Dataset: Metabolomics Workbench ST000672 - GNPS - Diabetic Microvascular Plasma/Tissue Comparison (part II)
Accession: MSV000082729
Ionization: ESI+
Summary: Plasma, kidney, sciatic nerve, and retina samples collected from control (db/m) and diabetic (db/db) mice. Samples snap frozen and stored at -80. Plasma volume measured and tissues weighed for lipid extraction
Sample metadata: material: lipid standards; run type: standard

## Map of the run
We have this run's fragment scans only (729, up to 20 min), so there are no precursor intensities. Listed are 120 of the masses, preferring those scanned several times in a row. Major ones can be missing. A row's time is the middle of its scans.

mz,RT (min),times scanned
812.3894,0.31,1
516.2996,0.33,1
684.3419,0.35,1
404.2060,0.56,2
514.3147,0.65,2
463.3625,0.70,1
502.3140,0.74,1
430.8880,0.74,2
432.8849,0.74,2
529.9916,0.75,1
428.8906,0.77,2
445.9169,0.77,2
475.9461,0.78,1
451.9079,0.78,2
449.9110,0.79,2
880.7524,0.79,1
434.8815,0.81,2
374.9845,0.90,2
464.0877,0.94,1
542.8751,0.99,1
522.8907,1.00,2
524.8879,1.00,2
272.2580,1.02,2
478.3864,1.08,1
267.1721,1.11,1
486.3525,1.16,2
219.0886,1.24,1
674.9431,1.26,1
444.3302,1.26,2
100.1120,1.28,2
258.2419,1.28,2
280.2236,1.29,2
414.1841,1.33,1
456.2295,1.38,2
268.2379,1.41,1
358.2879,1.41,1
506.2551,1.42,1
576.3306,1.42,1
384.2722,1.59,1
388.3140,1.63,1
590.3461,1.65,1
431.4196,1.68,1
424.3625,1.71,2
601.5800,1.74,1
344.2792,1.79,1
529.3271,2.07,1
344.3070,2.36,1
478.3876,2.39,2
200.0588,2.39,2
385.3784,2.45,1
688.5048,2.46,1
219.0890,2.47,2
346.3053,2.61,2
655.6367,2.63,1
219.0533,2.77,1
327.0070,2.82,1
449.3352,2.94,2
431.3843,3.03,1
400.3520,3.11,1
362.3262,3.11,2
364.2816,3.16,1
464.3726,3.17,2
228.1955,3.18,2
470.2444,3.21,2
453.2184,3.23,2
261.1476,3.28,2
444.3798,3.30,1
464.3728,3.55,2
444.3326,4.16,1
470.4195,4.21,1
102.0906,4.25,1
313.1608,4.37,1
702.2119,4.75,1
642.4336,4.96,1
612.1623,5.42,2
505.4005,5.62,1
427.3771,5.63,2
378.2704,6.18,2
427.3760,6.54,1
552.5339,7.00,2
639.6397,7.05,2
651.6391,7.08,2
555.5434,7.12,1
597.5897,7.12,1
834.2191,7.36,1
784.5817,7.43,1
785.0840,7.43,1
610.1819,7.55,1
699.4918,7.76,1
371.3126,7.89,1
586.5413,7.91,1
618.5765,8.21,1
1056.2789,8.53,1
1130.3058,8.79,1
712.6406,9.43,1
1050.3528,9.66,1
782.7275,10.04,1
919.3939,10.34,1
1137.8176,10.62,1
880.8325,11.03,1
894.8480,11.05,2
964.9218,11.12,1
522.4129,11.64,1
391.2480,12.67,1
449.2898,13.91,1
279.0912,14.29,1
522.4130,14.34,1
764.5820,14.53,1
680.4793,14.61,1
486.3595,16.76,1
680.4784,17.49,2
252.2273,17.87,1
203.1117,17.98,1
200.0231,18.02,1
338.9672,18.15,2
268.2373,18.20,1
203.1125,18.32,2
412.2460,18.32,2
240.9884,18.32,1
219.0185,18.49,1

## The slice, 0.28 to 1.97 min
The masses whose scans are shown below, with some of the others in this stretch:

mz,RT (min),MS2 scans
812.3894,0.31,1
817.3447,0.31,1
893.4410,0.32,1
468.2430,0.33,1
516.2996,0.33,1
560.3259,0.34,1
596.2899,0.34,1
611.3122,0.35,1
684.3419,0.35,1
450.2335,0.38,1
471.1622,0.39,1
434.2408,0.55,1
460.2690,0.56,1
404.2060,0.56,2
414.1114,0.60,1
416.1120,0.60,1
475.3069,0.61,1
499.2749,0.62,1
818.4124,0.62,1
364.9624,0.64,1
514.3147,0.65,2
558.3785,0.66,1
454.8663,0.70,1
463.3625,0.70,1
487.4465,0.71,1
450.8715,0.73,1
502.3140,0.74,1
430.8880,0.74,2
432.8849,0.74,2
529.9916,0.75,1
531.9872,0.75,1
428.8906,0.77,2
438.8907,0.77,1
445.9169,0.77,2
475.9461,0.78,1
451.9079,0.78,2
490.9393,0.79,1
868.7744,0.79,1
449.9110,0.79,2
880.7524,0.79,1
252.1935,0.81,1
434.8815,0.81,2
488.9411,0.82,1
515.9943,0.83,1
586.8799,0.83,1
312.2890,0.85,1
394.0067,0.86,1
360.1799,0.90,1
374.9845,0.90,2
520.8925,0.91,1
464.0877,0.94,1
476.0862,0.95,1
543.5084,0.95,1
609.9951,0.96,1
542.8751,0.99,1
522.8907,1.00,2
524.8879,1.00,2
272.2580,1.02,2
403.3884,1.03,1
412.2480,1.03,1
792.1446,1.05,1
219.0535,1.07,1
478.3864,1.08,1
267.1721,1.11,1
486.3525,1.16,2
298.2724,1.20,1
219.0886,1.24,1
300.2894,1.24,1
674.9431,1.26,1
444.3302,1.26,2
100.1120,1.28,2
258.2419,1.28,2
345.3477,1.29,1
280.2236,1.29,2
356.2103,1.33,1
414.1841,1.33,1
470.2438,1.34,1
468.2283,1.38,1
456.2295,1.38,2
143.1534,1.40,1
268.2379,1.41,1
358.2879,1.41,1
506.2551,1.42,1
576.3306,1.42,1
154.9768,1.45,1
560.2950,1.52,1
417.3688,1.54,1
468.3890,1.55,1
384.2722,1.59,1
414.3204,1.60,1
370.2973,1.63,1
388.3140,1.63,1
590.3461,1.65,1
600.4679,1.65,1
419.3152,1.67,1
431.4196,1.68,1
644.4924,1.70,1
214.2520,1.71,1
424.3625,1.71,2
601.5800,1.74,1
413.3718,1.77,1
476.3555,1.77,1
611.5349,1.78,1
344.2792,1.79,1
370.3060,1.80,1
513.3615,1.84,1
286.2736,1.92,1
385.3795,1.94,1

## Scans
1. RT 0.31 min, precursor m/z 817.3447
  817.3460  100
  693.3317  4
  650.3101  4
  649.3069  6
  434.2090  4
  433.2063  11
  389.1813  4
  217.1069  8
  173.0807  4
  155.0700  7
C36H58NaO19+; most likely C36H58O19 as [M+Na]+. No structure assigned. This ion alone may not settle the call.
Peaks:
- m/z 155.0700 C8H11O3+
- m/z 173.0807 C8H13O4+
- m/z 817.3460 C36H58NaO19+ (precursor)

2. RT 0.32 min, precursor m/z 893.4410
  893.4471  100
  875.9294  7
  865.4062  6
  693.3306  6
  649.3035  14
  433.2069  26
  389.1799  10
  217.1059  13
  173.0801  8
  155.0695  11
Mass differences fit C2H4 to 865.4062. No confident formula. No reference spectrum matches.

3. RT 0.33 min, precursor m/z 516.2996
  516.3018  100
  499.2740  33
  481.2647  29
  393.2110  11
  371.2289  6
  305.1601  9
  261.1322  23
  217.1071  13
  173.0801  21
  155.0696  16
Tentative composition C22H46NO12+. This ion alone may not settle the call.
Peaks:
- m/z 155.0696 C8H11O3+
- m/z 173.0801 C8H13O4+
- m/z 217.1071 C10H17O5+
- m/z 261.1322 C12H21O6+
- m/z 371.2289 C16H35O9+
- m/z 481.2647 C22H41O11+
- m/z 499.2740 C22H43O12+
- m/z 516.3018 C22H46NO12+ (precursor)

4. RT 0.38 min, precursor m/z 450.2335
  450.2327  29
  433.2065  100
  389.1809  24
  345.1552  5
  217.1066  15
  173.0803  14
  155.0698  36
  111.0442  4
[M+NH4]+ of C20H32O10, probably 1,4,7,14,17,20-hexaoxacyclohexacosane-8,13,21,26-tetrone, O=C1CCCCC(=O)OCCOCCOC(=O)CCCCC(=O)OCCOCCO1. Likely class: Carboxylic acids and derivatives.
Peaks:
- m/z 111.0442 C6H7O2+
- m/z 155.0698 C8H11O3+
- m/z 173.0803 C8H13O4+
- m/z 217.1066 C10H17O5+
- m/z 345.1552 C16H25O8+
- m/z 389.1809 C18H29O9+
- m/z 433.2065 C20H33O10+
- m/z 450.2327 C20H36NO10+ (precursor)
Candidates for C20H32O10 [M+NH4]+, with the chance of each:
- 1,4,7,14,17,20-hexaoxacyclohexacosane-8,13,21,26-tetrone, O=C1CCCCC(=O)OCCOCCOC(=O)CCCCC(=O)OCCOCCO1 0.74
- other 0.26

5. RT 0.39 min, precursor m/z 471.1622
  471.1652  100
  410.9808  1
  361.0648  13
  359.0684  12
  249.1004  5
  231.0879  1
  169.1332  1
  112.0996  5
Comes out with scan 4, and the two masses fit one molecule, C20H32O10, as [M+NH4]+ there and [M+K]+ here. The ion is then C20H32KO10+.

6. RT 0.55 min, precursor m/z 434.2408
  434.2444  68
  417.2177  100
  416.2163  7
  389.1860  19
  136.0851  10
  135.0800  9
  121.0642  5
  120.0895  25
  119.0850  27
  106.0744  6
Mass differences fit NH3 to 417.2177, C2H7N to 389.1860. Tentative formulas, best first: C26H32N3O3+ 0.50; C24H33N3NaO3+ 0.11. The first would be C26H31N3O3 as [M+H]+. If C26H32N3O3+: peaks explained: 417.2177 C26H29N2O3+, 389.1860 C24H25N2O3+, 135.0800 C9H11O+, 121.0642 C8H9O+, 119.0850 C9H11+. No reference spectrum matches.

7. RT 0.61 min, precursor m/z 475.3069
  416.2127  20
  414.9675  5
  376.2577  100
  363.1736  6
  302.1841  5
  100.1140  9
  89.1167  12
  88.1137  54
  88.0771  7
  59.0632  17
By mass alone: 88.1137 C5H14N+, 88.0771 C4H10NO+. No confident formula. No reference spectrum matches.

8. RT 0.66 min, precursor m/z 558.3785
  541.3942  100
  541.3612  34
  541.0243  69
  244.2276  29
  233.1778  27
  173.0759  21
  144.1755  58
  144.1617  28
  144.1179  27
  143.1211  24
By mass alone: 144.1755 C9H22N+. No confident formula. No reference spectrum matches.

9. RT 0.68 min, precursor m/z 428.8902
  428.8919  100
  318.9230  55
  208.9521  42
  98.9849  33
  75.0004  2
The ion is C9H16Cl6O4P+.

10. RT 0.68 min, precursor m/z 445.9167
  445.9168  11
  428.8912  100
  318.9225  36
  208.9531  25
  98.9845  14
[M+NH4]+ of C9H15Cl6O4P, probably Tris(1,3-dichloro-2-propyl) phosphate, O=P(OC(CCl)CCl)(OC(CCl)CCl)OC(CCl)CCl. Likely class: Organic phosphoric acids and derivatives.
Peaks:
- m/z 208.9531 C3H8Cl2O4P+
- m/z 428.8912 C9H16Cl6O4P+
- m/z 445.9168 C9H19Cl6NO4P+ (precursor)
Candidates for C9H15Cl6O4P [M+NH4]+, with the chance of each:
- Tris(1,3-dichloro-2-propyl) phosphate, O=P(OC(CCl)CCl)(OC(CCl)CCl)OC(CCl)CCl 0.74
- tris(2,3-dichloropropyl) phosphate, O=P(OCC(Cl)CCl)(OCC(Cl)CCl)OCC(Cl)CCl 0.07
- other 0.19

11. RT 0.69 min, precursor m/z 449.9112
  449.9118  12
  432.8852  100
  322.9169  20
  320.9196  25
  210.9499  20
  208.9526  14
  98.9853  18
Reads as inorganic or metal-containing ion.

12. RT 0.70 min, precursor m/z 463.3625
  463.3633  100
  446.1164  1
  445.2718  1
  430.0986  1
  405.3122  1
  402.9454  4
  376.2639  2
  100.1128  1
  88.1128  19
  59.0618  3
By mass alone: 100.1128 C6H14N+, 88.1128 C5H14N+, 59.0618 C2H7N2+. No confident formula. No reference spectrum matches.

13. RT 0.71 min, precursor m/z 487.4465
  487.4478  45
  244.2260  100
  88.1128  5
The ion at 244.2260 would be the monomer if this is a proton-bound dimer. Tentative formulas, best first: C28H59N2O4+ 0.70. If C28H59N2O4+: fragment formulas: 244.2260 C14H30NO2+, 88.1128 C5H14N+. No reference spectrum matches.

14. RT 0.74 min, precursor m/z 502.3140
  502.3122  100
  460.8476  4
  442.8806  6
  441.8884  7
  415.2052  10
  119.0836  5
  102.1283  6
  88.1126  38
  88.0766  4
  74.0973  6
By mass alone: 102.1283 C6H16N+, 88.1126 C5H14N+, 88.0766 C4H10NO+, 74.0973 C4H12N+. No confident formula. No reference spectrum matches.

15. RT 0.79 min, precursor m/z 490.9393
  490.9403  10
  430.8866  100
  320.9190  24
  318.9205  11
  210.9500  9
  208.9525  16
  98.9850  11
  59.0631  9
Reads as inorganic or metal-containing ion.

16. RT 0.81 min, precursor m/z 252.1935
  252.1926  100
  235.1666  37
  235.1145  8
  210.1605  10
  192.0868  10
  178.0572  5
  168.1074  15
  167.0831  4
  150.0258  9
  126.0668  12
The ion is C13H27NNaO2+. This ion alone may not settle the call.

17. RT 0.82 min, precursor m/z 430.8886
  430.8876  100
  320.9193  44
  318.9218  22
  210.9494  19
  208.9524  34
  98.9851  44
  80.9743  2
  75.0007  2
Reads as inorganic or metal-containing ion.

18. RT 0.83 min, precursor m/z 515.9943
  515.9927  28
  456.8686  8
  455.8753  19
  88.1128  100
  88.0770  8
By mass alone: 88.1128 C5H14N+, 88.0770 C4H10NO+. No confident formula. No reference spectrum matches.

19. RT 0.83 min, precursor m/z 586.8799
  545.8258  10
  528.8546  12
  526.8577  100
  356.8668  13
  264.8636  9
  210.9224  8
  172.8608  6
Reads as inorganic or metal-containing ion.

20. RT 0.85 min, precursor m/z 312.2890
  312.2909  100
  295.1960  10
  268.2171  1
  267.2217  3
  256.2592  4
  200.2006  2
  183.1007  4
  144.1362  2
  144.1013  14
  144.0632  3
Tentative composition C19H38NO2+.

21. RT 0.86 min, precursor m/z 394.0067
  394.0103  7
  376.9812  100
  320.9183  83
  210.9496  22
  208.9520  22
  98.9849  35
Reads as inorganic or metal-containing ion.

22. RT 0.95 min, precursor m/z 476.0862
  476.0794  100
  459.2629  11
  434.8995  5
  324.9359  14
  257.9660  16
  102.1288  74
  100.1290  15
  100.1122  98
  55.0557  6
By mass alone: 102.1288 C6H16N+, 100.1122 C6H14N+, 55.0557 C4H7+. No confident formula. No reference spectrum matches.

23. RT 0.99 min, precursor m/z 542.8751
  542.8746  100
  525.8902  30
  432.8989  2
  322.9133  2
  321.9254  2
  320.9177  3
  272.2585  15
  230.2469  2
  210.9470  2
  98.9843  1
Reads as inorganic or metal-containing ion.

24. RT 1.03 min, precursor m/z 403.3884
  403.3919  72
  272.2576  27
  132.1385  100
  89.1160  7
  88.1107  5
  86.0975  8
By mass alone: 132.1385 C7H18NO+, 88.1107 C5H14N+, 86.0975 C5H12N+. Tentative formulas, best first: C23H51N2O3+ 0.18. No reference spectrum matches.

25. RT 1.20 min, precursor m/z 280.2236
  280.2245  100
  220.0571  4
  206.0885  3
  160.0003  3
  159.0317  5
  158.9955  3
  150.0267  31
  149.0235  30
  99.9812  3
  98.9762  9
The ion is C15H31NNaO2+. This ion alone may not settle the call.

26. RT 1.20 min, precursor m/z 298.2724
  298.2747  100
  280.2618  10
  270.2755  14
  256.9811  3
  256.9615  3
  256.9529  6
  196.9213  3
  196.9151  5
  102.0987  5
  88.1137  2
Tentative composition C18H36NO2+.

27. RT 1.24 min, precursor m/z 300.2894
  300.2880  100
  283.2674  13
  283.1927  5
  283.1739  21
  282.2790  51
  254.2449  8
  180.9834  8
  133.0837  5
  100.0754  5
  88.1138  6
C18H38NO2+; most likely C18H37NO2 as [M+H]+. No structure assigned.
Peaks:
- m/z 88.1138 C5H14N+
- m/z 100.0754 C5H10NO+
- m/z 282.2790 C18H36NO+
- m/z 300.2880 C18H38NO2+ (precursor)
Candidates for C18H37NO2 [M+H]+, with the chance of each:
- 3-hydroxytridecanoyl amylamine, CCCCCCCCCCC(O)CC(=O)NCCCCC 0.08
- other 0.92

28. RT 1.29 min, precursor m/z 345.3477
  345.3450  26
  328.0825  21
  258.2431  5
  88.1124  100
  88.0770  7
By mass alone: 88.1124 C5H14N+, 88.0770 C4H10NO+. Tentative formulas, best first: C20H45N2O2+ 0.23. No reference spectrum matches.

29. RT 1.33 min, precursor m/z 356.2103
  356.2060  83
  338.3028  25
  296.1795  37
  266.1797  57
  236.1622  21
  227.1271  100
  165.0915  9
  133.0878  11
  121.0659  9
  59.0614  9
By mass alone: 59.0614 C2H7N2+. No confident formula. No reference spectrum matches.

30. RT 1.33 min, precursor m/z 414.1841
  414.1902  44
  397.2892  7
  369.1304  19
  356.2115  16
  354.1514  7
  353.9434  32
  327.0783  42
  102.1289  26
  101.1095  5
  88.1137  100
Mass differences fit C2H7N to 369.1304. By mass alone: 102.1289 C6H16N+, 88.1137 C5H14N+. No confident formula. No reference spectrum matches.

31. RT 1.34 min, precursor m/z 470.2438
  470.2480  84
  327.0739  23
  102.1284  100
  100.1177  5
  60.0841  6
By mass alone: 102.1284 C6H16N+. Tentative formulas, best first: C20H42NO7P2+ 0.10. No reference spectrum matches.

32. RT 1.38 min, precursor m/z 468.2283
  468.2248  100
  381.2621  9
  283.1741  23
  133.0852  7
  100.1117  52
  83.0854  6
By mass alone: 100.1117 C6H14N+, 83.0854 C6H11+. Tentative formulas, best first: C20H40NO7P2+ 0.19. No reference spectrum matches.

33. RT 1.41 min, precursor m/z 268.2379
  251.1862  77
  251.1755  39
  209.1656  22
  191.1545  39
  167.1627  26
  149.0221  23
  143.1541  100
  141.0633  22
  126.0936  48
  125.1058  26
Mass differences fit C3H9N to 209.1656. By mass alone: 143.1541 C8H19N2+. No confident formula. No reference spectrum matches.

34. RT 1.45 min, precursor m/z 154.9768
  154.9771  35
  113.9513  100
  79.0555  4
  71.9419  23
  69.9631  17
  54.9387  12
Reads as inorganic or metal-containing ion.

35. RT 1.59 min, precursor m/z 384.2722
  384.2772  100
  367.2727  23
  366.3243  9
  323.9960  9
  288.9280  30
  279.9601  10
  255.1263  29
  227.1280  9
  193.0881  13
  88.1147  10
No confident formula. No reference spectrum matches.

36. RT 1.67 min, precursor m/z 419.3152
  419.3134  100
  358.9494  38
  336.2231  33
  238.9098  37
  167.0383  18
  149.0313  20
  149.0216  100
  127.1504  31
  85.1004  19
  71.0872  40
C26H43O4+; most likely C26H42O4 as [M+H]+. No structure assigned.

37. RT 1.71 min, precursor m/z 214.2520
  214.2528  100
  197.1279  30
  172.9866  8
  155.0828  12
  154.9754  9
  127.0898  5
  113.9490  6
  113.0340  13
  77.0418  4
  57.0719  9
Tentative composition C14H32N+.

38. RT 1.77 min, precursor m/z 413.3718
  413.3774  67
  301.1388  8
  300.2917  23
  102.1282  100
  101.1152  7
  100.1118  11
Tentative formulas, best first: C24H49N2O3+ 0.56. The first would be C24H48N2O3 as [M+H]+. If C24H49N2O3+: fragment formulas: 300.2917 C18H38NO2+, 102.1282 C6H16N+, 100.1118 C6H14N+. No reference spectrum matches.

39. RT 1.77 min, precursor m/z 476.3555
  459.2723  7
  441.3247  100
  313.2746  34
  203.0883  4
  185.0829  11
Tentative composition C25H50NO7+.
Peaks:
- m/z 313.2746 C19H37O3+
- m/z 441.3247 C25H45O6+

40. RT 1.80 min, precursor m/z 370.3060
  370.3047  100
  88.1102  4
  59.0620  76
By mass alone: 59.0620 C2H7N2+. Tentative formulas, best first: C20H40N3O3+ 0.40. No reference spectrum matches.

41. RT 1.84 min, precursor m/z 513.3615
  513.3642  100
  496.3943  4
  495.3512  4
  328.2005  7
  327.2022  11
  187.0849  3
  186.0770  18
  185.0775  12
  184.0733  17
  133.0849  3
Tentative composition C24H54N2O7P+. This ion alone may not settle the call.
Peaks:
- m/z 184.0733 C5H15NO4P+
- m/z 186.0770 C8H12NO4+
- m/z 327.2022 C13H32N2O5P+
- m/z 513.3642 C24H54N2O7P+ (precursor)

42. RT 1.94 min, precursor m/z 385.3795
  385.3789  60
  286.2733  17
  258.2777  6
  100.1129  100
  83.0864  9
By mass alone: 100.1129 C6H14N+, 83.0864 C6H11+. Tentative formulas, best first: C23H49N2O2+ 0.26. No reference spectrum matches.

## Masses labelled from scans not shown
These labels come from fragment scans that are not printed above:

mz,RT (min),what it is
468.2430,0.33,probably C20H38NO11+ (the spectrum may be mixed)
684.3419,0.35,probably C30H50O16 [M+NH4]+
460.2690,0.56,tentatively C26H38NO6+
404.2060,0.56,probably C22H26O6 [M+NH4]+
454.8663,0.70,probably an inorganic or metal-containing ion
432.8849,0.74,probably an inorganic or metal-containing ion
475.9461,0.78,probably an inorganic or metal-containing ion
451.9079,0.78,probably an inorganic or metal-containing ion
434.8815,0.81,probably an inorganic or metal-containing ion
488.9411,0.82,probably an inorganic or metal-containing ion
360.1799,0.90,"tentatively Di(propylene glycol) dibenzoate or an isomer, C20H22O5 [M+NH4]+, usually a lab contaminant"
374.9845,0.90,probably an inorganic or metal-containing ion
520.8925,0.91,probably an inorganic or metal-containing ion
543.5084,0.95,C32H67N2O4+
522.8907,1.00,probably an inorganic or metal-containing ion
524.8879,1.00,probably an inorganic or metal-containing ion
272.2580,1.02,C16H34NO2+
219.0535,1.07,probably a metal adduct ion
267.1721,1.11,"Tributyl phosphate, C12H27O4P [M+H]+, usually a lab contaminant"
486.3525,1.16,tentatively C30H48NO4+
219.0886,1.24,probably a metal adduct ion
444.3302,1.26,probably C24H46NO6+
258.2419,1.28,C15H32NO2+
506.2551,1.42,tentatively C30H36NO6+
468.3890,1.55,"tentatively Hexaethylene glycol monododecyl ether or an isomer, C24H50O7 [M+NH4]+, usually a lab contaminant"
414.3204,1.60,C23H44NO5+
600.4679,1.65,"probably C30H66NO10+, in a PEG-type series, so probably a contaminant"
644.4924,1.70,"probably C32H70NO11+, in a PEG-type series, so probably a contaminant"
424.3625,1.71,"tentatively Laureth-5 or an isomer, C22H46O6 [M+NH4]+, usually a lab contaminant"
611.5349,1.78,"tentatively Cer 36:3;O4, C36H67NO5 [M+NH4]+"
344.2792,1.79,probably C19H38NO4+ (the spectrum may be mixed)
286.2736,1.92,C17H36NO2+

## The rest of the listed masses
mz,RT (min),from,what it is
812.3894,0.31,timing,probably [M+NH4]+ of the molecule that gives 817.3447 (C36H58O19)
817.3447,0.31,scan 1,probably C36H58O19 [M+Na]+
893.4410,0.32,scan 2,no label
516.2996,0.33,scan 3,tentatively C22H46NO12+
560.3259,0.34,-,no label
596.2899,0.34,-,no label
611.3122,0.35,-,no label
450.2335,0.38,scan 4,"likely 1,4,7,14,17,20-hexaoxacyclohexacosane-8,13,21,26-tetrone, C20H32O10 [M+NH4]+, usually a lab contaminant"
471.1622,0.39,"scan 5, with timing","probably [M+K]+ of the molecule that gives 450.2335 (C20H32O10), usually a lab contaminant"
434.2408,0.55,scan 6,no label
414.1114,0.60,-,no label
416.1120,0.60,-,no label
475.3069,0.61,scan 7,no label
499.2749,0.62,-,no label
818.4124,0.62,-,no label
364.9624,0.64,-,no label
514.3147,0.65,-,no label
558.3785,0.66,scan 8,no label
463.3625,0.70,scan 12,no label
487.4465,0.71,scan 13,no label
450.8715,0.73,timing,"probably [M+Na]+ of the molecule that gives 445.9169 (likely Tris(1,3-dichloro-2-propyl) phosphate), usually a lab contaminant"
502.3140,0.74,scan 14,no label
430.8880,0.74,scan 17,probably an inorganic or metal-containing ion
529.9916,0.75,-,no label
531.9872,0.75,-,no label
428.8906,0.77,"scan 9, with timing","probably [M+H]+ of the molecule that gives 445.9169 (likely Tris(1,3-dichloro-2-propyl) phosphate), usually a lab contaminant"
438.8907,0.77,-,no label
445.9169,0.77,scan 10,"likely Tris(1,3-dichloro-2-propyl) phosphate, C9H15Cl6O4P [M+NH4]+, usually a lab contaminant"
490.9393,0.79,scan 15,probably an inorganic or metal-containing ion
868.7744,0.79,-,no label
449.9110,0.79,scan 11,probably an inorganic or metal-containing ion
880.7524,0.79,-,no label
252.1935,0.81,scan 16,probably C13H27NNaO2+
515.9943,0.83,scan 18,no label
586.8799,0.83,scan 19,probably an inorganic or metal-containing ion
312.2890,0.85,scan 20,tentatively C19H38NO2+
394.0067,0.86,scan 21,probably an inorganic or metal-containing ion
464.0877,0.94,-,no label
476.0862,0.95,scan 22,no label
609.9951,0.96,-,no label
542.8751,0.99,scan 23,probably an inorganic or metal-containing ion
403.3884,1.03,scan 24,no label
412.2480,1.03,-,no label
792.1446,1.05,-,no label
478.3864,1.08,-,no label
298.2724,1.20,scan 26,tentatively C18H36NO2+
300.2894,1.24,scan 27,probably C18H37NO2 [M+H]+
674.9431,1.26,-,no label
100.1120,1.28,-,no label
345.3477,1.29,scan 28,no label
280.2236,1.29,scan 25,probably C15H31NNaO2+
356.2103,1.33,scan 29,no label
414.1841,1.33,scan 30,no label
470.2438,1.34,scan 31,no label
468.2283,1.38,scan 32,no label
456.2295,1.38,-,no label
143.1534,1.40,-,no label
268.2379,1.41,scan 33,no label
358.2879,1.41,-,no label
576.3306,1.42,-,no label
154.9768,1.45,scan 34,probably an inorganic or metal-containing ion
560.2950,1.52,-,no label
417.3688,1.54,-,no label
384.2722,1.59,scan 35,no label
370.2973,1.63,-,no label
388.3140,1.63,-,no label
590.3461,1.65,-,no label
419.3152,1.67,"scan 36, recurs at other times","probably C26H42O4 [M+H]+ (perhaps background, or a peak's tail)"
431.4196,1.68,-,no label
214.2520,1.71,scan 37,tentatively C14H32N+
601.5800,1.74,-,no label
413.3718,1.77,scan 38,no label
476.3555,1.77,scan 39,tentatively C25H50NO7+
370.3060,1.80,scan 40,no label
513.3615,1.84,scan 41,tentatively C24H54N2O7P+
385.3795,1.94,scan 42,no label

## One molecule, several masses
- At 0.31 min, 2 masses probably come from one molecule, C36H58O19: 817.3447 [M+Na]+ and 812.3894 [M+NH4]+.
- At 0.38 min, 2 masses probably come from one molecule, likely 1,4,7,14,17,20-hexaoxacyclohexacosane-8,13,21,26-tetrone (C20H32O10), usually a lab contaminant: 450.2335 [M+NH4]+ and 471.1622 [M+K]+.
- At 0.77 min, 3 masses probably come from one molecule, likely Tris(1,3-dichloro-2-propyl) phosphate (C9H15Cl6O4P), usually a lab contaminant: 445.9169 [M+NH4]+, 428.8906 [M+H]+ and 450.8715 [M+Na]+.